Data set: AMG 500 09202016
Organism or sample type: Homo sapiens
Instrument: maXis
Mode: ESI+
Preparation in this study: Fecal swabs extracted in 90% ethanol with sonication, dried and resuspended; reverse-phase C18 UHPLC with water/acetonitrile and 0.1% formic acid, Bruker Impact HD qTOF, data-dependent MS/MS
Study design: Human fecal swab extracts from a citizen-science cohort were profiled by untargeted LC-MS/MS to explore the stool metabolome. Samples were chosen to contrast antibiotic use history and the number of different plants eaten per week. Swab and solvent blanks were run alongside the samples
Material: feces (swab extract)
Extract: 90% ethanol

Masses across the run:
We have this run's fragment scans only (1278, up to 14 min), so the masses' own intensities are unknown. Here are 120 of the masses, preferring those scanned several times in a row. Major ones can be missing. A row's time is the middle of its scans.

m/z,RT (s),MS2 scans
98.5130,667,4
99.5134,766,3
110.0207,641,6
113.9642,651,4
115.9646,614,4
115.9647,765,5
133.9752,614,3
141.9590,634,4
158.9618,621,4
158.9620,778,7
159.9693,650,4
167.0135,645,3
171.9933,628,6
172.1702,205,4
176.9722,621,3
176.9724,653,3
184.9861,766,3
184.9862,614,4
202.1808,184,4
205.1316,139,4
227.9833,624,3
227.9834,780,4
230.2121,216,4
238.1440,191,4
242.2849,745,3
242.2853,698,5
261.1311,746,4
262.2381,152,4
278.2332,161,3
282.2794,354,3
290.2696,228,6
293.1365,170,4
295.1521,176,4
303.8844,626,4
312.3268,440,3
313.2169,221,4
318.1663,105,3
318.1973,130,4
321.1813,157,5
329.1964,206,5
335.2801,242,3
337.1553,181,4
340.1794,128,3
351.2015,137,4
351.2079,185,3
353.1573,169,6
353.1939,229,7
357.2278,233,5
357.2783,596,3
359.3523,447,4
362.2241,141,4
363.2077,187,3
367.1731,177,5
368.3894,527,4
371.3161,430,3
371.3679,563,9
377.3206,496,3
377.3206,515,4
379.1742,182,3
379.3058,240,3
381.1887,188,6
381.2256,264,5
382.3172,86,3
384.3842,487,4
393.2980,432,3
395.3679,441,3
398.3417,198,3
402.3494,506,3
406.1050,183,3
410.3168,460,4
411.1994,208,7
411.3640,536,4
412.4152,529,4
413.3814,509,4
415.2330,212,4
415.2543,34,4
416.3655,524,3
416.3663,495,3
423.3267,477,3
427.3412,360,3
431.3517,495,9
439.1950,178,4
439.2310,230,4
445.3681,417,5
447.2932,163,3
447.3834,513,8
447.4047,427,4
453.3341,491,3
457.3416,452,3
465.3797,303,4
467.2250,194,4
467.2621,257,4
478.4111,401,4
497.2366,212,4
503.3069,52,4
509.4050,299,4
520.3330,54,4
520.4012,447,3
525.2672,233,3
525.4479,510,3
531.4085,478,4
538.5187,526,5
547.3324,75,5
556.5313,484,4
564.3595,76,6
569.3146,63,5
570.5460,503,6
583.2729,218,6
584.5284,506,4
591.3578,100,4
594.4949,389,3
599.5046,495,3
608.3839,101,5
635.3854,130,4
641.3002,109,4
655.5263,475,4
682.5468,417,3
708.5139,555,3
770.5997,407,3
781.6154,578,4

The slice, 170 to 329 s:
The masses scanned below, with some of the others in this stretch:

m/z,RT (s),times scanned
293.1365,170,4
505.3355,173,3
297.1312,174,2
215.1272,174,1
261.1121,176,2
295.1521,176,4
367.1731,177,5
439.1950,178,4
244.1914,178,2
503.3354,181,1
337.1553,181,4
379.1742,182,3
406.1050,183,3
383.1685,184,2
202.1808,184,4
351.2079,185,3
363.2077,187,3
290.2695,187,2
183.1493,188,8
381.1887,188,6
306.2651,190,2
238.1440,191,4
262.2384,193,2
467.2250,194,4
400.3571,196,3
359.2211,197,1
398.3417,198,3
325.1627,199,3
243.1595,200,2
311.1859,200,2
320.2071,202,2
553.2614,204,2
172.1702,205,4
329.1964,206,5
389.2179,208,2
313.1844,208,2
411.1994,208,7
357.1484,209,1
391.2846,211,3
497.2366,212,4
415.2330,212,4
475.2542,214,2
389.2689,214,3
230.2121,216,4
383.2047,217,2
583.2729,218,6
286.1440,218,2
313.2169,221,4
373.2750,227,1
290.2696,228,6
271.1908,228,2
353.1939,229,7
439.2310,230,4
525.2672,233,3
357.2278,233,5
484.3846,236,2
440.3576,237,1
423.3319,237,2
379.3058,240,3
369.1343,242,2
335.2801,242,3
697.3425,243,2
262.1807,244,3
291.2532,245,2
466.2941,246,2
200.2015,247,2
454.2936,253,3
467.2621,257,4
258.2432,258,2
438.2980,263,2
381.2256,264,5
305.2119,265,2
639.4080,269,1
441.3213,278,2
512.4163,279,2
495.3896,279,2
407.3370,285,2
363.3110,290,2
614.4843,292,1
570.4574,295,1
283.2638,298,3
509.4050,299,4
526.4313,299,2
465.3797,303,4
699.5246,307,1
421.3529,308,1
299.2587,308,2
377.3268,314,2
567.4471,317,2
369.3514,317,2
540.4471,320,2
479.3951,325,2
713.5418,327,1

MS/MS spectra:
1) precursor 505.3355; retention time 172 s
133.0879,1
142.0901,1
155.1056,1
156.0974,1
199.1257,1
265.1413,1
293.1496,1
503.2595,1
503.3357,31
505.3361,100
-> Tentative composition C24H50NaO9+. This ion alone may not settle the call.

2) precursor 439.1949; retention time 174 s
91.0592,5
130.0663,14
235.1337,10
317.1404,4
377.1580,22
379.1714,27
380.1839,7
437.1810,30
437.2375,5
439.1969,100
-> Tentative composition C20H32NaO9+. A better scan would help confirm this.
Peaks: 439.1969: C20H32NaO9+ (precursor); 379.1714: C18H28NaO7+; 317.1404: C18H21O5+; 235.1337: C14H19O3+

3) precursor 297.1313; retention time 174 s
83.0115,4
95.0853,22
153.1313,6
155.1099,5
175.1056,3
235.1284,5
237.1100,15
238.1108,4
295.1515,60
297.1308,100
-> Ion formula C13H22NaO6+; adduct and structure open. A better scan would help confirm this.

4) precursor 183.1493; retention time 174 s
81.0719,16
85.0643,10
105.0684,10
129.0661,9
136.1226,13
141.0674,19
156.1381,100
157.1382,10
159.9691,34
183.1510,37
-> Likely formula C10H18N2O ([M+H]+, ion C10H19N2O+). A better scan would help confirm this.
Peaks: 183.1510: C10H19N2O+ (precursor); 156.1381: C9H18NO+; 85.0643: C5H9O+

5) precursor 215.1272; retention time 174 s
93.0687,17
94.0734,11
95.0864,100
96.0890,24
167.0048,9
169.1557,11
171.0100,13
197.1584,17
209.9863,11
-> Tentative composition C11H19O4+.

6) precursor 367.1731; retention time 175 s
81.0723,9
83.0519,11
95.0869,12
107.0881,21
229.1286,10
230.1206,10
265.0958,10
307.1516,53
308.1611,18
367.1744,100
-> Tentative composition C17H28NaO7+. A better scan would help confirm this.

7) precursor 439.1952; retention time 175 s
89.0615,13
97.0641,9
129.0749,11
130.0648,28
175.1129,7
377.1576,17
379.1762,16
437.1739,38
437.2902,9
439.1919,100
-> Tentative composition C20H32NaO9+. A better scan would help confirm this.

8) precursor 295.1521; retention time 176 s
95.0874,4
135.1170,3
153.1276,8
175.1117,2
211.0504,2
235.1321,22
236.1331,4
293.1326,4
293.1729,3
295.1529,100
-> Ion formula C14H24NaO5+; adduct and structure open. A better scan would help confirm this.
Candidates for C14H24O5 [M+Na]+, with the chance of each: CC(=O)OC1CC(C(C)(C)O)C(OC(C)=O)CC1C, p=0.14; CC(=O)OCC(C)(OC(C)=O)C1CCC(CO)CC1 (in silico), p=0.04; not listed, p=0.82
Peaks: 295.1529: C14H24NaO5+ (precursor); 235.1321: C12H20NaO3+; 175.1117: C12H15O+; 153.1276: C10H17O+; 135.1170: C10H15+

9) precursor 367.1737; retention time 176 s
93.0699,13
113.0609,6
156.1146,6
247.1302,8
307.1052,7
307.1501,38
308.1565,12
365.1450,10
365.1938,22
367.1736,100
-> Tentative composition C17H28NaO7+. A better scan would help confirm this.

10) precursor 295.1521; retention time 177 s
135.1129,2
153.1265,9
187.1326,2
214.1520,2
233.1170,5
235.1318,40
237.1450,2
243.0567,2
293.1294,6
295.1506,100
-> Ion formula C14H24NaO5+; adduct and structure open. A better scan would help confirm this.
Candidates for C14H24O5 [M+Na]+, with the chance of each: CC(=O)OC1CC(C(C)(C)O)C(OC(C)=O)CC1C, p=0.14; CC(=O)OCC(C)(OC(C)=O)C1CCC(CO)CC1 (in silico), p=0.04; not listed, p=0.82
Peaks: 295.1506: C14H24NaO5+ (precursor); 235.1318: C12H20NaO3+; 187.1326: C10H19O3+; 153.1265: C8H18NaO+

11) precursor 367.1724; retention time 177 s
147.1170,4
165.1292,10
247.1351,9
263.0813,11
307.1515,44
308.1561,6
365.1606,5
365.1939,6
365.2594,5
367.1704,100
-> Precursor loses C2H4O2 to 307.1515. Low-mass fragments fit 147.1170 C11H15+.

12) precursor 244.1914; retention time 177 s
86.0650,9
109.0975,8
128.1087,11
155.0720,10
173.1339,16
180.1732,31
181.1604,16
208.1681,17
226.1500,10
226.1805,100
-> [M+H]+ of C13H25NO3; a weak lead is N-Undecanoylglycine, CCCCCCCCCCC(=O)NCC(=O)O or something close to it.
Peaks: 226.1805: C13H24NO2+; 181.1604: C12H21O+; 173.1339: C13H17+

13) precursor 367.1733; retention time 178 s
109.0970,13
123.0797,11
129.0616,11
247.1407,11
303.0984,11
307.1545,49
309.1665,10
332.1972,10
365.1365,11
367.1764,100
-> Tentative composition C17H28NaO7+. A better scan would help confirm this.

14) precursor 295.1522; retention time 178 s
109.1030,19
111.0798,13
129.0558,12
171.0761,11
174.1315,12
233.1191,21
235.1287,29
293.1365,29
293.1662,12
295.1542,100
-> Tentative composition C14H24NaO5+. A better scan would help confirm this.

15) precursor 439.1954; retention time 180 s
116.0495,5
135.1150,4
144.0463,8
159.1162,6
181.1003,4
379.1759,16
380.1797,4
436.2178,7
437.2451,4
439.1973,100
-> Tentative composition C20H32NaO9+. A better scan would help confirm this.

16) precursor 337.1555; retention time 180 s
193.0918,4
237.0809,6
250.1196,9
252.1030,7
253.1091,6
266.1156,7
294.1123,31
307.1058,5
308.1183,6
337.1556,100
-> Likely formula C20H20N2O3 ([M+H]+, ion C20H21N2O3+). A better scan would help confirm this.
Peaks: 337.1556: C20H21N2O3+ (precursor); 308.1183: C18H16N2O3+•; 294.1123: C18H16NO3+; 253.1091: C16H15NO2+•; 252.1030: C16H14NO2+

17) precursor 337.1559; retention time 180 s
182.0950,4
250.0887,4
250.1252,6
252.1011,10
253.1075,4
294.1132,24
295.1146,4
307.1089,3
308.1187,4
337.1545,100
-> Likely formula C20H20N2O3 ([M+H]+, ion C20H21N2O3+). A better scan would help confirm this.
Peaks: 337.1545: C20H21N2O3+ (precursor); 307.1089: C18H15N2O3+; 294.1132: C18H16NO3+; 252.1011: C16H14NO2+; 182.0950: C10H14O3+•

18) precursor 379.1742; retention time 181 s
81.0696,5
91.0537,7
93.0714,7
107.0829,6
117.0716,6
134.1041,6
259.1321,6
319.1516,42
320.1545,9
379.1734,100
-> Likely formula C18H28O7 ([M+Na]+, ion C18H28NaO7+). Likely class: Carboxylic acids and derivatives. A better scan would help confirm this.
Peaks: 379.1734: C18H28NaO7+ (precursor); 319.1516: C16H24NaO5+; 91.0537: C7H7+; 81.0696: C6H9+

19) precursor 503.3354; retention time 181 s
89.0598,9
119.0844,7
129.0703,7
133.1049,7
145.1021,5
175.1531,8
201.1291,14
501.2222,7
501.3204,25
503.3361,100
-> Tentative composition C30H47O6+. A better scan would help confirm this.

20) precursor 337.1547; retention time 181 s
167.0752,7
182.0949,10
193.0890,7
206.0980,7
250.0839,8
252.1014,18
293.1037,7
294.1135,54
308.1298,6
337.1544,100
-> Likely formula C20H20N2O3 ([M+H]+, ion C20H21N2O3+).
Peaks: 337.1544: C20H21N2O3+ (precursor); 308.1298: C19H18NO3+; 294.1135: C18H16NO3+; 293.1037: C18H15NO3+•; 252.1014: C16H14NO2+; 206.0980: C15H12N+; 193.0890: C14H11N+•; 182.0949: C10H14O3+•

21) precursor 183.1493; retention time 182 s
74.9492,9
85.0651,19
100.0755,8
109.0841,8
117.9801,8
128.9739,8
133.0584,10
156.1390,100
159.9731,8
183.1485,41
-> Likely formula C10H18N2O ([M+H]+, ion C10H19N2O+).
Peaks: 183.1485: C10H19N2O+ (precursor); 156.1390: C9H18NO+; 100.0755: C5H10NO+; 85.0651: C5H9O+

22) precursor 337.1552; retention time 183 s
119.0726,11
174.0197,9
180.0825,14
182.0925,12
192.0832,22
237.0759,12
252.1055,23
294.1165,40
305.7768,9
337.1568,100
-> Ion formula C20H21N2O3+; adduct and structure open. A better scan would help confirm this.

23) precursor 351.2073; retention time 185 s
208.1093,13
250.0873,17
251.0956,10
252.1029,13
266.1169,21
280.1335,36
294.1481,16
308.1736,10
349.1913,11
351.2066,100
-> Tentatively vinpocetine, CCOC(=O)C1=CC2(CC)CCCN3CCc4c(n1c1ccccc41)C32 (C22H26N2O2, [M+H]+).

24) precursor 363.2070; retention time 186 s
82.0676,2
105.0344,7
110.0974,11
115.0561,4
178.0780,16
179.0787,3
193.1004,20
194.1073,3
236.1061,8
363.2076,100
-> [M+H]+ of C23H26N2O2. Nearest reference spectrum Solifenacin, O=C(OC1CN2CCC1CC2)N1CCc2ccccc2C1c1ccccc1; the fit is partial, so an isomer is as likely. Compound class: Tetrahydroisoquinolines.
Peaks: 363.2076: C23H27N2O2+ (precursor); 236.1061: C16H14NO+; 193.1004: C15H13+; 178.0780: C14H10+•; 110.0974: C7H12N+; 105.0344: C7H5O+

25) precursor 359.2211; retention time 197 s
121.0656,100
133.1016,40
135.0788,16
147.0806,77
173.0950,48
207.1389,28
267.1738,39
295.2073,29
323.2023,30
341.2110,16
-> Likely formula C22H30O4 ([M+H]+, ion C22H31O4+). Likely class: Steroids and steroid derivatives.
Peaks: 341.2110: C22H29O3+; 323.2023: C22H27O2+; 295.2073: C21H27O+; 267.1738: C19H23O+; 207.1389: C13H19O2+; 147.0806: C10H11O+; 133.1016: C10H13+; 121.0656: C8H9O+

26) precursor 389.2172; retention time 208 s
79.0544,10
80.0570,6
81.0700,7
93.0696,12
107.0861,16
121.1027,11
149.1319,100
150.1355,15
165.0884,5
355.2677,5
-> Likely formula C19H32O8 ([M+H]+, ion C19H33O8+). Likely class: Carboxylic acids and derivatives.
Peaks: 149.1319: C11H17+; 107.0861: C8H11+; 93.0696: C7H9+; 81.0700: C6H9+; 79.0544: C6H7+

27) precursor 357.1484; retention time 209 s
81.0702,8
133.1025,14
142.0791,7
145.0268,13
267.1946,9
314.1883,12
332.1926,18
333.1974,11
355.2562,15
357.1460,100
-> Low-mass fragments fit 133.1025 C10H13+, 81.0702 C6H9+.

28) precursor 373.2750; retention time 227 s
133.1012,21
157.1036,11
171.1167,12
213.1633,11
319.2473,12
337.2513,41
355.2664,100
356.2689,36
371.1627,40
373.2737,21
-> Ion formula C24H37O3+; adduct and structure open. Likely class: Steroids and steroid derivatives.
Peaks: 373.2737: C24H37O3+ (precursor); 355.2664: C24H35O2+; 337.2513: C24H33O+; 213.1633: C16H21+; 171.1167: C13H15+; 133.1012: C10H13+

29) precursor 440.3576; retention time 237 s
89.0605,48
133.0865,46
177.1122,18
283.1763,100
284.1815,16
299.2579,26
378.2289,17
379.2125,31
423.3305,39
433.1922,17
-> Tentative composition C22H50NO7+. This spectrum alone may not be enough to confirm it.
Candidates for C22H46O7 [M+NH4]+, with the chance of each: CCCCCCCCCCOCCOCCOCCOCCOCCOCCO, p=0.22; not listed, p=0.78
Peaks: 423.3305: C22H47O7+; 283.1763: C12H27O7+; 177.1122: C8H17O4+; 133.0865: C6H13O3+; 89.0605: C4H9O2+

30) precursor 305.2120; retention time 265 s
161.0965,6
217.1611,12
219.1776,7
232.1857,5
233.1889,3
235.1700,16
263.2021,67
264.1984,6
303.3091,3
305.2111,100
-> Ion formula C19H29O3+; adduct and structure open. A better scan would help confirm this.
Peaks: 305.2111: C19H29O3+ (precursor); 263.2021: C17H27O2+; 235.1700: C15H23O2+; 161.0965: C11H13O+

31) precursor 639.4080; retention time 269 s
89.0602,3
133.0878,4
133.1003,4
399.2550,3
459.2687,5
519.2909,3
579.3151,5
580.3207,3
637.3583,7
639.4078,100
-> Tentative composition C38H56NO7+. What was isolated is the M+1 isotope of that ion.

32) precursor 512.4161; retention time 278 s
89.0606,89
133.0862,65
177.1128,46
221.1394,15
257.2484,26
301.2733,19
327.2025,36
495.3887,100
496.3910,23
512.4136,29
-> [M+NH4]+ of C26H54O8; a weak lead is Dodecylheptaglycol, CCCCCCCCCCCCOCCOCCOCCOCCOCCOCCOCCO or something close to it. Likely class: Organooxygen compounds.
Peaks: 512.4136: C26H58NO8+ (precursor); 495.3887: C26H55O8+; 327.2025: C14H31O8+; 257.2484: C16H33O2+; 221.1394: C10H21O5+; 177.1128: C8H17O4+; 133.0862: C6H13O3+; 89.0606: C4H9O2+

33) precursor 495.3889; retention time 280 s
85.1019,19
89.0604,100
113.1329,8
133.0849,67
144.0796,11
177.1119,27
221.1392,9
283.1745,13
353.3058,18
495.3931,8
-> Comes out with scan 32, and together they fit one molecule, C26H54O8, as [M+NH4]+ there and [M+H]+ here. That would make the ion C26H55O8+.
Candidates for C26H54O8 [M+H]+, with the chance of each: Dodecylheptaglycol, CCCCCCCCCCCCOCCOCCOCCOCCOCCOCCOCCO, p=0.49; not listed, p=0.51
Peaks: 495.3931: C26H55O8+ (precursor); 283.1745: C12H27O7+; 221.1392: C10H21O5+; 177.1119: C8H17O4+; 113.1329: C8H17+; 89.0604: C4H9O2+; 85.1019: C6H13+

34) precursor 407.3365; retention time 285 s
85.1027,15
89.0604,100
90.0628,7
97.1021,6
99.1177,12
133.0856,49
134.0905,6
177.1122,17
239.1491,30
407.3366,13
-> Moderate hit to Laureth-5, O(CCOCCCCCCCCCCCC)CCOCCOCCOCCO; C22H46O6 as [M+H]+. The formula is firmer than the structure. Chain isomers are possible. Compound class: Organic oxygen compounds > Organooxygen compounds.
Peaks: 407.3366: C22H47O6+ (precursor); 239.1491: C10H23O6+; 99.1177: C7H15+; 97.1021: C7H13+

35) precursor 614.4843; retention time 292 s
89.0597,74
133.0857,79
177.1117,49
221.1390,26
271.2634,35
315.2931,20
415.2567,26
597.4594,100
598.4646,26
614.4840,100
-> Ion formula C31H68NO10+; adduct and structure open. Likely class: Organooxygen compounds.
Peaks: 614.4840: C31H68NO10+ (precursor); 597.4594: C31H65O10+; 415.2567: C18H39O10+; 315.2931: C22H37N+•; 271.2634: C17H35O2+; 221.1390: C10H21O5+; 177.1117: C8H17O4+; 133.0857: C6H13O3+; 89.0597: C4H9O2+

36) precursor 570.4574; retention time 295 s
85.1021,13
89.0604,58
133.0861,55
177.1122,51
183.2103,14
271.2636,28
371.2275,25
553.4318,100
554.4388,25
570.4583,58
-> Likely formula C29H60O9 ([M+NH4]+, ion C29H64NO9+). Likely class: Organooxygen compounds.
Candidates for C29H60O9 [M+NH4]+, with the chance of each: CCCCCCCCCCCCCOCCOCCOCCOCCOCCOCCOCCOCCO, p=0.33; CC(C)CCCCCCCCCCOCCOCCOCCOCCOCCOCCOCCOCCO, p=0.07; not listed, p=0.60
Peaks: 570.4583: C29H64NO9+ (precursor); 553.4318: C29H61O9+; 371.2275: C16H35O9+; 271.2636: C17H35O2+; 183.2103: C13H27+; 177.1122: C8H17O4+; 133.0861: C6H13O3+; 89.0604: C4H9O2+; 85.1021: C6H13+

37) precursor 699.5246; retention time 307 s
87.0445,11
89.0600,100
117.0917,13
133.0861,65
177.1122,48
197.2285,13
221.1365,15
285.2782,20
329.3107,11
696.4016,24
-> Likely formula C36H74O12 ([M+H]+, ion C36H75O12+). Likely class: Organooxygen compounds.
Candidates for C36H74O12 [M+H]+, with the chance of each: CCCCCCCCCCCCCCOCCOCCOCCOCCOCCOCCOCCOCCOCCOCCOCCO, p=0.47; not listed, p=0.53
Peaks: 285.2782: C18H37O2+; 177.1122: C8H17O4+; 133.0861: C6H13O3+; 117.0917: C6H13O2+; 89.0600: C4H9O2+; 87.0445: C4H7O2+

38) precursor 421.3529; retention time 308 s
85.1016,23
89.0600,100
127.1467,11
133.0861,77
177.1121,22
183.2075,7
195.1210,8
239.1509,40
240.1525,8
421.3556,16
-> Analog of Laureth-5 (CCCCCCCCCCCCOCCOCCOCCOCCOCCO); mass difference +14.0157, +CH2. (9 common, 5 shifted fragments) Likely C23H48O6, observed as [M+H]+. Probably one more CH2 (methylated form or homolog); the site is not known. The formula is firmer than the structure.
Peaks: 421.3556: C23H49O6+ (precursor); 239.1509: C10H23O6+; 85.1016: C6H13+

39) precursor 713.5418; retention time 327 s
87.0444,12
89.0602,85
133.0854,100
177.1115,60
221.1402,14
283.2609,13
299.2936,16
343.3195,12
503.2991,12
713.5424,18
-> Likely formula C37H76O12 ([M+H]+, ion C37H77O12+). Likely class: Organooxygen compounds.
Candidates for C37H76O12 [M+H]+, with the chance of each: CCCCCCCCCCCCCCCOCCOCCOCCOCCOCCOCCOCCOCCOCCOCCOCCO, p=0.43; not listed, p=0.57
Peaks: 713.5424: C37H77O12+ (precursor); 343.3195: C21H43O3+; 299.2936: C19H39O2+; 221.1402: C10H21O5+; 177.1115: C8H17O4+; 133.0854: C6H13O3+; 89.0602: C4H9O2+; 87.0444: C4H7O2+

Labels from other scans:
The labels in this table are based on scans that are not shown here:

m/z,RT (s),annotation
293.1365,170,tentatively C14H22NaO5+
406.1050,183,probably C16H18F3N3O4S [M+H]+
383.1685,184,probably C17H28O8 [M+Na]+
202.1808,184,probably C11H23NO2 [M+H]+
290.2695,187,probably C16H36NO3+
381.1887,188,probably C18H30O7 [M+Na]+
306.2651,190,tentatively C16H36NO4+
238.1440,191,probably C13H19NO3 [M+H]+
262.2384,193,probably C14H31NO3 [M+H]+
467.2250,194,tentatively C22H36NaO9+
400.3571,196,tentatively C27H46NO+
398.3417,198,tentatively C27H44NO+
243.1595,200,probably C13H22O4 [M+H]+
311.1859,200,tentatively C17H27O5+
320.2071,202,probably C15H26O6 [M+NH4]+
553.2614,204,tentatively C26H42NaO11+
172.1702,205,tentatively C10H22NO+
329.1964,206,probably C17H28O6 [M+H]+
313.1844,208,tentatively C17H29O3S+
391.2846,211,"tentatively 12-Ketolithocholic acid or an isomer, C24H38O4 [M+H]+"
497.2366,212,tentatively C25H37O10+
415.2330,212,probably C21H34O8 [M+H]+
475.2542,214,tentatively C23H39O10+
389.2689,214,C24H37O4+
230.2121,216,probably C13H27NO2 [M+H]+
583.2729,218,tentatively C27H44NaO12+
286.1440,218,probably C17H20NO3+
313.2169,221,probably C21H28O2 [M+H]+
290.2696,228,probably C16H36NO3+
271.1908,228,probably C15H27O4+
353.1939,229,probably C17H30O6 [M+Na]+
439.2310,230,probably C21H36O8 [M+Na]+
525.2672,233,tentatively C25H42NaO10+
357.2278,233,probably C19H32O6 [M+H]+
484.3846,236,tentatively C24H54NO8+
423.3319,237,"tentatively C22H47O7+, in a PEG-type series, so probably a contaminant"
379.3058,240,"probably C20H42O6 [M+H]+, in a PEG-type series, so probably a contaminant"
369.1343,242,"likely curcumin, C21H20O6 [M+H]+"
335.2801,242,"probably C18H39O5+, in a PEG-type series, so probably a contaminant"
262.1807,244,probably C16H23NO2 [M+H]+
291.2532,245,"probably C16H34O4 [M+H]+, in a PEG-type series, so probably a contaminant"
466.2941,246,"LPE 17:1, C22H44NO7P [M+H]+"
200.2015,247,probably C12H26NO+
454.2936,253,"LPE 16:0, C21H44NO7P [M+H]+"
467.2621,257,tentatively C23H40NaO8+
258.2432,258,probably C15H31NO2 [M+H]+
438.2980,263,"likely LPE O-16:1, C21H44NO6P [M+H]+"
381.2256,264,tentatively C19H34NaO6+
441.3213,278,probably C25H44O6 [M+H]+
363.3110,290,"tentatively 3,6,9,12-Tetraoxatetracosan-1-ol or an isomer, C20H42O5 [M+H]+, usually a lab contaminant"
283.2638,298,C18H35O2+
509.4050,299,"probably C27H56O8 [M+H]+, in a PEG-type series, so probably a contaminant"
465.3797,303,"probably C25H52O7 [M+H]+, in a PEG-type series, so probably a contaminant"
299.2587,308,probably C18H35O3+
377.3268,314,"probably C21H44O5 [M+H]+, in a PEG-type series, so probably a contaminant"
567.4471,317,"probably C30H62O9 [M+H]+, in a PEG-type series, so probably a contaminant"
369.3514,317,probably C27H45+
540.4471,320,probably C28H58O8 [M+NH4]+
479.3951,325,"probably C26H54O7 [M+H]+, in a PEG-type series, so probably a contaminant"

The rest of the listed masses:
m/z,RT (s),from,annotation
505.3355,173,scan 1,tentatively C24H50NaO9+
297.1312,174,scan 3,probably C13H22NaO6+
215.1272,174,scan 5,tentatively C11H19O4+
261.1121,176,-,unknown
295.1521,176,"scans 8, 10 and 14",probably C14H24NaO5+
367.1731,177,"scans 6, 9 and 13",tentatively C17H28NaO7+
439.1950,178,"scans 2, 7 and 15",tentatively C20H32NaO9+
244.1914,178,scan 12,"tentatively N-Undecanoylglycine or an isomer, C13H25NO3 [M+H]+"
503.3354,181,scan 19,tentatively C30H47O6+
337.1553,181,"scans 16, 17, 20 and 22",probably C20H20N2O3 [M+H]+
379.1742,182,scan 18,probably C18H28O7 [M+Na]+
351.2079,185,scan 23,"tentatively vinpocetine, C22H26N2O2 [M+H]+"
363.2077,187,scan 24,"tentatively Solifenacin or an isomer, C23H26N2O2 [M+H]+"
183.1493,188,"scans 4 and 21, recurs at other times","probably C10H18N2O [M+H]+ (perhaps background, or a peak's tail)"
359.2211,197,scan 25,probably C22H30O4 [M+H]+
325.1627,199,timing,probably [M+Na]+ of the molecule that gives 320.2071 (C15H26O6)
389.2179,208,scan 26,probably C19H32O8 [M+H]+
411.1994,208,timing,probably [M+Na]+ of the molecule that gives 389.2179 (C19H32O8)
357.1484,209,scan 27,unknown
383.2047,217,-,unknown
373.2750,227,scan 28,C24H37O3+
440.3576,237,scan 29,tentatively C22H50NO7+
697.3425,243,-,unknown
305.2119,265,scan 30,probably C19H29O3+
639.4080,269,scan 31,perhaps an isotope peak of C38H56NO7+
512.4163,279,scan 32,"tentatively Dodecylheptaglycol or an isomer, C26H54O8 [M+NH4]+, usually a lab contaminant"
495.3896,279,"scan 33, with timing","probably [M+H]+ of the molecule that gives 512.4163 (tentatively Dodecylheptaglycol or an isomer), usually a lab contaminant"
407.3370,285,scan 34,"tentatively Laureth-5 or an isomer, C22H46O6 [M+H]+, usually a lab contaminant"
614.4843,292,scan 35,C31H68NO10+
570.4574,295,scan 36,probably C29H60O9 [M+NH4]+
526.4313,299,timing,"probably [M+NH4]+ of the molecule that gives 509.4050 (C27H56O8), in a PEG-type series, so probably a contaminant"
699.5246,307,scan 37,probably C36H74O12 [M+H]+
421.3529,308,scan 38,"probably C23H48O6 [M+H]+, in a PEG-type series, so probably a contaminant"
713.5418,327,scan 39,probably C37H76O12 [M+H]+

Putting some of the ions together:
- At 202 s, 2 masses probably come from one molecule, C15H26O6: 320.2071 [M+NH4]+ and 325.1627 [M+Na]+.
- At 208 s, 2 masses probably come from one molecule, C19H32O8: 389.2179 [M+H]+ and 411.1994 [M+Na]+.
- At 279 s, 2 masses probably come from one molecule, tentatively Dodecylheptaglycol or an isomer (C26H54O8), usually a lab contaminant: 512.4163 [M+NH4]+ and 495.3896 [M+H]+.
- At 299 s, 2 masses probably come from one molecule, C27H56O8, in a PEG-type series, so probably a contaminant: 509.4050 [M+H]+ and 526.4313 [M+NH4]+.